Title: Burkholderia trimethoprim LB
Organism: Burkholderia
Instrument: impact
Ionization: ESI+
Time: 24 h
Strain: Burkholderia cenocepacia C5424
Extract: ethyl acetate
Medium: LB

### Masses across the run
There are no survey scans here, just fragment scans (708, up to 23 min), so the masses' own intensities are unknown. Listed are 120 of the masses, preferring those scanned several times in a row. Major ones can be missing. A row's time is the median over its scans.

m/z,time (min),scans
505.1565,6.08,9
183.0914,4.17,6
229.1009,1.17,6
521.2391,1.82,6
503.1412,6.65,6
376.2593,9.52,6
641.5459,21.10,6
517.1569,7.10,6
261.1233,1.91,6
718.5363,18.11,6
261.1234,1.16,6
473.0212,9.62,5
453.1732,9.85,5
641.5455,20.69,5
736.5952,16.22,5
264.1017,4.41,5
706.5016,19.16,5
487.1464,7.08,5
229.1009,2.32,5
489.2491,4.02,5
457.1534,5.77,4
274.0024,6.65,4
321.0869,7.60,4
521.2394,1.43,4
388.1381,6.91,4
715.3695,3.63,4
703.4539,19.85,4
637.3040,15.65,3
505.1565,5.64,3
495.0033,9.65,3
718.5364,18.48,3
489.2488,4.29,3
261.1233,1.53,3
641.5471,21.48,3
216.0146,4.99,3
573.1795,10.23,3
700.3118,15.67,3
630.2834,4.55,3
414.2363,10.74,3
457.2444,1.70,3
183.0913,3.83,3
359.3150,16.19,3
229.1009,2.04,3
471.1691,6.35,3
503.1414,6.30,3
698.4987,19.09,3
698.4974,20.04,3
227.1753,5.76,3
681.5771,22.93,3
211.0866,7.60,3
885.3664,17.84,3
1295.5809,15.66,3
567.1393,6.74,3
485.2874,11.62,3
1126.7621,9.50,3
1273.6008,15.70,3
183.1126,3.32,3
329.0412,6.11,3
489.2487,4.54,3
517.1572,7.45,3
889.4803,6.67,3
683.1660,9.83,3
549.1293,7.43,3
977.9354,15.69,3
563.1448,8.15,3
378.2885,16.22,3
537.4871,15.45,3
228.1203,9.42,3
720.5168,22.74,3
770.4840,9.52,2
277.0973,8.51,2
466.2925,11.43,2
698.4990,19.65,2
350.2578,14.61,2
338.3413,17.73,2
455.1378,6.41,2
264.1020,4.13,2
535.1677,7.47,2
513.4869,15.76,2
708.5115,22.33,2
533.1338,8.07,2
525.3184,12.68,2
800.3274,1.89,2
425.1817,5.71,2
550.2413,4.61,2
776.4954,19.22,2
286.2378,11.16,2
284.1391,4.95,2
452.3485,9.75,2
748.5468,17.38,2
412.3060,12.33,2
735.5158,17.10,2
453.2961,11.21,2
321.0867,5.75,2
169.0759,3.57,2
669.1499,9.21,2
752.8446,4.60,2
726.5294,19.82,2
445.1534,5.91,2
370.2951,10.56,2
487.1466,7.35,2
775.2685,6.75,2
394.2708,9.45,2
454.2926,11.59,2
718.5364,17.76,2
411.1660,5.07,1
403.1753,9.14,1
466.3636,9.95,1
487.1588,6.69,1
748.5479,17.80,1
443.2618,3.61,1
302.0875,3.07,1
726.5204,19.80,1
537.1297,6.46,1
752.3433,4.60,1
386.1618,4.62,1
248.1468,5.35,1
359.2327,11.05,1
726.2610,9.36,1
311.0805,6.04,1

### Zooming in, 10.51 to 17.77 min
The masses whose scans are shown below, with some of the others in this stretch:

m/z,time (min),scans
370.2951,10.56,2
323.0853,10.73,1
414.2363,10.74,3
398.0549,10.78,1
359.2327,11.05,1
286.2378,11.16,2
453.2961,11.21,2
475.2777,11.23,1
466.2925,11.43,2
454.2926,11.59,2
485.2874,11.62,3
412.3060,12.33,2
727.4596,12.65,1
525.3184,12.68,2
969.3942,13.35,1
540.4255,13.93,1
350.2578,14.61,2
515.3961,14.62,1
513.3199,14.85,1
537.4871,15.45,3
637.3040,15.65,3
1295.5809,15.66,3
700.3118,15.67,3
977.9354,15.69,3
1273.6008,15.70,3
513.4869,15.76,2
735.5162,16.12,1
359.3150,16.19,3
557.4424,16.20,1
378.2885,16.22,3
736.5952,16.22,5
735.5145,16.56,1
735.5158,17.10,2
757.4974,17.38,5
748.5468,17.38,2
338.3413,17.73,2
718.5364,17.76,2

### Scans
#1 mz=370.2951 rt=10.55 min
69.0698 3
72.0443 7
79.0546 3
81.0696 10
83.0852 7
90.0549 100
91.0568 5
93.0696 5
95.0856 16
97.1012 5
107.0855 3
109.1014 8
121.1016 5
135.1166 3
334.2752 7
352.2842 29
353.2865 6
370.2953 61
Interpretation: The ion is C21H40NO4+.
Peaks:
  72.0443: C3H6NO+
  81.0696: C6H9+
  83.0852: C6H11+
  90.0549: C3H8NO2+
  93.0696: C7H9+
  95.0856: C7H11+
  97.1012: C7H13+
  109.1014: C8H13+
  121.1016: C9H13+
  334.2752: C21H36NO2+ (loss of 2 H2O)
  352.2842: C21H38NO3+ (loss of H2O)
  370.2953: C21H40NO4+ precursor

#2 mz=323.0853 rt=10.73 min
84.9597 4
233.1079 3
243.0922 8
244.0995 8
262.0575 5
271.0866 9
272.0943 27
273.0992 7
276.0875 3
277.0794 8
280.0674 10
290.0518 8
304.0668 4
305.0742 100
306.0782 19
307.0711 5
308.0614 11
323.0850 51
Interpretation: C18H15N2O2S+; most likely C18H14N2O2S as [M+H]+. No structure assigned.
Peaks:
  243.0922: C17H11N2+ (loss of CH4O2S)
  271.0866: C18H11N2O+
  272.0943: C18H12N2O+•
  277.0794: C17H13N2S+ (loss of CH2O2)
  305.0742: C18H13N2OS+ (loss of H2O)
  308.0614: C17H12N2O2S+•
  323.0850: C18H15N2O2S+ precursor

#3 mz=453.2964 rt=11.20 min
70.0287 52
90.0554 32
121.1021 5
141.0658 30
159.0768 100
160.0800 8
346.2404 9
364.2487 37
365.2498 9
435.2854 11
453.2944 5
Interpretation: The ion is C24H41N2O6+. Class: Carboxylic acids and derivatives.
Peaks:
  70.0287: C3H4NO+
  90.0554: C3H8NO2+
  121.1021: C9H13+
  141.0658: C6H9N2O2+
  159.0768: C6H11N2O3+
  364.2487: C21H34NO4+ (loss of C3H7NO2)
  435.2854: C24H39N2O5+ (loss of H2O)
  453.2944: C24H41N2O6+ precursor

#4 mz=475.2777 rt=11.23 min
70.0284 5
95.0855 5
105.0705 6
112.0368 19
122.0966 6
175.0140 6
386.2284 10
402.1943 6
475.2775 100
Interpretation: Best ion formula, uncertain: C24H40N2NaO6+.
Peaks:
  70.0284: C3H4NO+
  95.0855: C7H11+
  105.0705: C8H9+
  112.0368: C3H7NNaO2+
  122.0966: C8H12N+
  475.2775: C24H40N2NaO6+ precursor

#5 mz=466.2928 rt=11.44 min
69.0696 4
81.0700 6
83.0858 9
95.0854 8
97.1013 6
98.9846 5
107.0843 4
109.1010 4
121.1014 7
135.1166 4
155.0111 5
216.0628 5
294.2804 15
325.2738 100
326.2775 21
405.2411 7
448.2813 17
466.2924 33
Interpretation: Level 3: LPE 17:1 | C22H44NO7P | [M+H]+.
Peaks:
  69.0696: C5H9+
  81.0700: C6H9+
  83.0858: C6H11+
  95.0854: C7H11+
  97.1013: C7H13+
  98.9846: H4O4P+
  109.1010: C8H13+
  121.1014: C9H13+
  135.1166: C10H15+
  155.0111: C3H8O5P+
  216.0628: C5H15NO6P+
  325.2738: C20H37O3+ (loss of C2H8NO4P)
  405.2411: C20H38O6P+ (loss of C2H7NO)
  448.2813: C22H43NO6P+ (loss of H2O)
  466.2924: C22H45NO7P+ precursor

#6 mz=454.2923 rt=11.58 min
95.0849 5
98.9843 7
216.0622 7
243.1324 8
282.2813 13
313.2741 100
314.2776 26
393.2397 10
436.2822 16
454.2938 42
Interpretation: LPE 16:0, C21H44NO7P, [M+H]+; lysophosphatidylethanolamine by its class-specific fragments. The spectrum gives chain length, not branching or attachment site.
Peaks:
  95.0849: C7H11+
  98.9843: H4O4P+
  216.0622: C5H15NO6P+
  313.2741: C19H37O3+ (loss of C2H8NO4P)
  393.2397: C19H38O6P+ (loss of C2H7NO)
  436.2822: C21H43NO6P+ (loss of H2O)
  454.2938: C21H45NO7P+ precursor

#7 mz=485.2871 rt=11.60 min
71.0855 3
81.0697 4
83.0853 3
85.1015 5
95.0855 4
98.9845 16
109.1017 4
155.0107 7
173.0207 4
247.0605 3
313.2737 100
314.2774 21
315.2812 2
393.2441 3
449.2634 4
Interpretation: Lipid LPG 16:0 (C22H45O9P, [M+H]+), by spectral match. Branching and the place of the chain on the backbone are not determined. Class: lysophosphatidylglycerol.
Peaks:
  109.1017: C8H13+
  155.0107: C3H8O5P+
  173.0207: C3H10O6P+
  313.2737: C19H37O3+ (loss of C3H9O6P)

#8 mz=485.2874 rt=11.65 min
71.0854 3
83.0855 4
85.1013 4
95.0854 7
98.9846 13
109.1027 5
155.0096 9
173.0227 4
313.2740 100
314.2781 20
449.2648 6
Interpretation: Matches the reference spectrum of LPG 16:0: C22H45O9P, ion [M+H]+. Class: lysophosphatidylglycerol.
Peaks:
  155.0096: C3H8O5P+
  313.2740: C19H37O3+ (loss of C3H9O6P)
  449.2648: C22H42O7P+ (loss of 2 H2O)

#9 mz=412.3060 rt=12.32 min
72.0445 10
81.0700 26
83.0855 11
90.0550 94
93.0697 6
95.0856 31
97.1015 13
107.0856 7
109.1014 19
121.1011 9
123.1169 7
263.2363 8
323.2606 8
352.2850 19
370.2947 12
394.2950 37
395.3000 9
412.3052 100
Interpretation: The ion is C23H42NO5+. Class: Carboxylic acids and derivatives.
Peaks:
  72.0445: C3H6NO+
  81.0700: C6H9+
  83.0855: C6H11+
  90.0550: C3H8NO2+
  93.0697: C7H9+
  95.0856: C7H11+
  97.1015: C7H13+
  107.0856: C8H11+
  109.1014: C8H13+
  121.1011: C9H13+
  123.1169: C9H15+
  263.2363: C18H31O+ (loss of C5H11NO4)
  352.2850: C21H38NO3+ (loss of C2H4O2)
  370.2947: C21H40NO4+ (loss of C2H2O)
  394.2950: C23H40NO4+ (loss of H2O)
  412.3052: C23H42NO5+ precursor

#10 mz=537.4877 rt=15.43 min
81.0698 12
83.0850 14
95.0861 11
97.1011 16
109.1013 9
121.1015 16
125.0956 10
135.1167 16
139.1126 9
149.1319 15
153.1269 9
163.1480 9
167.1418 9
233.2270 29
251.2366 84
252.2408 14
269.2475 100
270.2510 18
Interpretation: The ion is C34H65O4+. Class: Fatty Acyls.
Peaks:
  81.0698: C6H9+
  83.0850: C6H11+
  95.0861: C7H11+
  97.1011: C7H13+
  109.1013: C8H13+
  121.1015: C9H13+
  125.0956: C8H13O+
  135.1167: C10H15+
  139.1126: C9H15O+
  149.1319: C11H17+
  153.1269: C10H17O+
  163.1480: C12H19+
  233.2270: C17H29+
  251.2366: C17H31O+
  269.2475: C17H33O2+

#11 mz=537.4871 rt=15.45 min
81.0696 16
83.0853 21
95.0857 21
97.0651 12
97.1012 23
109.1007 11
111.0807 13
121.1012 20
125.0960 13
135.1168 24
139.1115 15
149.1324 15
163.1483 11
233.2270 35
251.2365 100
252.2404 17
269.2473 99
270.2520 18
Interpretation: The ion is C34H65O4+. Class: Fatty Acyls.
Peaks:
  81.0696: C6H9+
  83.0853: C6H11+
  95.0857: C7H11+
  97.0651: C6H9O+
  97.1012: C7H13+
  109.1007: C8H13+
  111.0807: C7H11O+
  121.1012: C9H13+
  125.0960: C8H13O+
  135.1168: C10H15+
  139.1115: C9H15O+
  149.1324: C11H17+
  163.1483: C12H19+
  233.2270: C17H29+
  251.2365: C17H31O+
  269.2473: C17H33O2+

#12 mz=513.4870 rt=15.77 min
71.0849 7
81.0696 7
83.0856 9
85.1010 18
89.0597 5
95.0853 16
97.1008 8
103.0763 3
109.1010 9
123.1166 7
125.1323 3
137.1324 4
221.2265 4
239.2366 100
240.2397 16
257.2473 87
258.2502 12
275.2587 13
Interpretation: The ion is C32H65O4+. Class: Fatty Acyls.
Peaks:
  71.0849: C5H11+
  81.0696: C6H9+
  83.0856: C6H11+
  85.1010: C6H13+
  95.0853: C7H11+
  97.1008: C7H13+
  109.1010: C8H13+
  123.1166: C9H15+
  239.2366: C16H31O+
  257.2473: C16H33O2+
  275.2587: C16H35O3+

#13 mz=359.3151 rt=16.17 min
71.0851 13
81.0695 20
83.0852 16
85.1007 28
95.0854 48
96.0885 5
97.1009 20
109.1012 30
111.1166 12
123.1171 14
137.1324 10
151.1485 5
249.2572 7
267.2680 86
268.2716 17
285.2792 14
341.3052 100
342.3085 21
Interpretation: Level 3: C21H42O4 | [M+H]+ | MG 18:0 or isomer. Class: monoacylglycerol.
Peaks:
  71.0851: C5H11+
  81.0695: C6H9+
  83.0852: C6H11+
  85.1007: C6H13+
  95.0854: C7H11+
  97.1009: C7H13+
  109.1012: C8H13+
  111.1166: C8H15+
  123.1171: C9H15+
  137.1324: C10H17+
  151.1485: C11H19+
  249.2572: C18H33+
  267.2680: C18H35O+ (loss of C3H8O3)
  285.2792: C18H37O2+ (loss of C3H6O2)
  341.3052: C21H41O3+ (loss of H2O)

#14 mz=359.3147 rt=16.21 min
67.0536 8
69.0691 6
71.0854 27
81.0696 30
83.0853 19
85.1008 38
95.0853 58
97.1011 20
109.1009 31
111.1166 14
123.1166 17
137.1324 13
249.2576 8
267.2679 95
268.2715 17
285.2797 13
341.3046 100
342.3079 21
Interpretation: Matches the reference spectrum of MG 18:0: C21H42O4, ion [M+H]+. The spectrum gives chain length, not branching or attachment site. Class: monoacylglycerol.
Peaks:
  67.0536: C5H7+
  69.0691: C5H9+
  71.0854: C5H11+
  81.0696: C6H9+
  83.0853: C6H11+
  85.1008: C6H13+
  95.0853: C7H11+
  97.1011: C7H13+
  109.1009: C8H13+
  111.1166: C8H15+
  123.1166: C9H15+
  137.1324: C10H17+
  249.2576: C18H33+
  267.2679: C18H35O+ (loss of C3H8O3)
  285.2797: C18H37O2+ (loss of C3H6O2)
  341.3046: C21H41O3+ (loss of H2O)

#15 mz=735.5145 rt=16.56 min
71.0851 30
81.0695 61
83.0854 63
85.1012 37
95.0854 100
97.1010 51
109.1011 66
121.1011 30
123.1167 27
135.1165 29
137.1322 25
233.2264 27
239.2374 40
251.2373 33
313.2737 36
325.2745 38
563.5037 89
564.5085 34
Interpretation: Best ion formula, uncertain: C39H76O10P+.
Peaks:
  71.0851: C5H11+
  81.0695: C6H9+
  83.0854: C6H11+
  85.1012: C6H13+
  95.0854: C7H11+
  97.1010: C7H13+
  109.1011: C8H13+
  121.1011: C9H13+
  123.1167: C9H15+
  135.1165: C10H15+
  137.1322: C10H17+
  233.2264: C17H29+
  239.2374: C16H31O+
  251.2373: C17H31O+
  313.2737: C19H37O3+
  325.2745: C20H37O3+
  563.5037: C36H67O4+ (loss of C3H9O6P)

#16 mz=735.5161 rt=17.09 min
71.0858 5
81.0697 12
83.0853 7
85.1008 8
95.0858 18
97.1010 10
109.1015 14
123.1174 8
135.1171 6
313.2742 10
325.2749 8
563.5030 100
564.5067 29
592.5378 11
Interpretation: C39H76O10P+; most likely C39H75O10P as [M+H]+. No structure assigned. Class: Glycerophospholipids.
Peaks:
  71.0858: C5H11+
  81.0697: C6H9+
  83.0853: C6H11+
  85.1008: C6H13+
  95.0858: C7H11+
  97.1010: C7H13+
  109.1015: C8H13+
  123.1174: C9H15+
  135.1171: C10H15+
  313.2742: C19H37O3+
  325.2749: C20H37O3+
  563.5030: C36H67O4+ (loss of C3H9O6P)

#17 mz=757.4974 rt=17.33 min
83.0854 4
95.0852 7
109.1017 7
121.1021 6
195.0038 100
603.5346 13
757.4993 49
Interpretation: C39H75NaO10P+; most likely C39H75O10P as [M+Na]+. No structure assigned. Class: Glycerophospholipids.
Peaks:
  83.0854: C6H11+
  95.0852: C7H11+
  109.1017: C8H13+
  121.1021: C9H13+
  195.0038: C3H9NaO6P+
  603.5346: C37H72NaO4+ (loss of C2H3O6P)
  757.4993: C39H75NaO10P+ precursor

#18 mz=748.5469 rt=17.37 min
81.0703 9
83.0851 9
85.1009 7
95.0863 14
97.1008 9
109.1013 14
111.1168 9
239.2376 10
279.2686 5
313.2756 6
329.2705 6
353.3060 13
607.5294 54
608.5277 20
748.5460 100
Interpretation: C40H79NO9P+; most likely C40H78NO9P as [M+H]+. No structure assigned. Class: Glycerophospholipids.
Peaks:
  81.0703: C6H9+
  83.0851: C6H11+
  85.1009: C6H13+
  95.0863: C7H11+
  97.1008: C7H13+
  109.1013: C8H13+
  111.1168: C8H15+
  239.2376: C16H31O+
  279.2686: C19H35O+
  313.2756: C22H35N+•
  329.2705: C22H35NO+•
  353.3060: C22H41O3+
  607.5294: C38H71O5+ (loss of C2H8NO4P)
  748.5460: C40H79NO9P+ precursor

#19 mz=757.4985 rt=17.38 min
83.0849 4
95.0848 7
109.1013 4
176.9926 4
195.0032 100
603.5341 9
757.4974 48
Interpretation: C39H75NaO10P+; most likely C39H75O10P as [M+Na]+. No structure assigned. Class: Glycerophospholipids.
Peaks:
  95.0848: C7H11+
  109.1013: C8H13+
  176.9926: C3H7NaO5P+
  195.0032: C3H9NaO6P+
  603.5341: C37H72NaO4+ (loss of C2H3O6P)
  757.4974: C39H75NaO10P+ precursor

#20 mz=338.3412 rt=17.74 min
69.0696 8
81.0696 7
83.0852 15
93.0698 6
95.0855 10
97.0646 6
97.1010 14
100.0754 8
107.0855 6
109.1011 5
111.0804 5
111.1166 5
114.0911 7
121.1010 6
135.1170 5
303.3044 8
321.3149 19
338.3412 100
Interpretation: The ion is C22H44NO+. Class: Fatty Acyls. Possibly formed in the source.
Peaks:
  69.0696: C5H9+
  81.0696: C6H9+
  83.0852: C6H11+
  93.0698: C7H9+
  95.0855: C7H11+
  97.0646: C6H9O+
  97.1010: C7H13+
  100.0754: C5H10NO+
  107.0855: C8H11+
  109.1011: C8H13+
  111.0804: C7H11O+
  111.1166: C8H15+
  114.0911: C6H12NO+
  121.1010: C9H13+
  135.1170: C10H15+
  303.3044: C22H39+ (loss of H2O + NH3)
  321.3149: C22H41O+ (loss of NH3)
  338.3412: C22H44NO+ precursor

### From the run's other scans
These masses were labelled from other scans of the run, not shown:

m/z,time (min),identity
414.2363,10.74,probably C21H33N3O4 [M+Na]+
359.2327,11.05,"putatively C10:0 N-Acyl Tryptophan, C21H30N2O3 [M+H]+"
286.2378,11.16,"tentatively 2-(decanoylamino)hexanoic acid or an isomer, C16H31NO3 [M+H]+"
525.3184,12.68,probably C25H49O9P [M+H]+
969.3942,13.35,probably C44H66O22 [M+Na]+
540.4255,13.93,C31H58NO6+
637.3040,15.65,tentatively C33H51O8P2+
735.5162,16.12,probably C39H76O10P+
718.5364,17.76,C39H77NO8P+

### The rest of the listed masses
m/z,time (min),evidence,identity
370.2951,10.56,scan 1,C21H40NO4+
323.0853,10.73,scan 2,probably C18H14N2O2S [M+H]+
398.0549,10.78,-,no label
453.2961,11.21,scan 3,C24H41N2O6+
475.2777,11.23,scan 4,tentatively C24H40N2NaO6+
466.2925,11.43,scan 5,"LPE 17:1, C22H44NO7P [M+H]+"
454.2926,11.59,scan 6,"LPE 16:0, C21H44NO7P [M+H]+"
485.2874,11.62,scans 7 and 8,"putatively LPG 16:0, C22H45O9P [M+H]+"
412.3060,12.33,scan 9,C23H42NO5+
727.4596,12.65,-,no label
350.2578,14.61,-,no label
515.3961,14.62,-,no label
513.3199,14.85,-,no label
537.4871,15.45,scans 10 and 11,C34H65O4+
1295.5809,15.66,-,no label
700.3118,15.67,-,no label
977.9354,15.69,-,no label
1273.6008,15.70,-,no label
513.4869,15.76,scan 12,C32H65O4+
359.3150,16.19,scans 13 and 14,"putatively MG 18:0, C21H42O4 [M+H]+"
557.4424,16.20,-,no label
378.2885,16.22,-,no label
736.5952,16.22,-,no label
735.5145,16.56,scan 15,tentatively C39H76O10P+
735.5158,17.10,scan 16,probably C39H75O10P [M+H]+
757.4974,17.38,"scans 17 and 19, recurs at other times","probably C39H75O10P [M+Na]+ (perhaps background, or a peak's tail)"
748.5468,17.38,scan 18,probably C40H78NO9P [M+H]+
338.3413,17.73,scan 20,C22H44NO+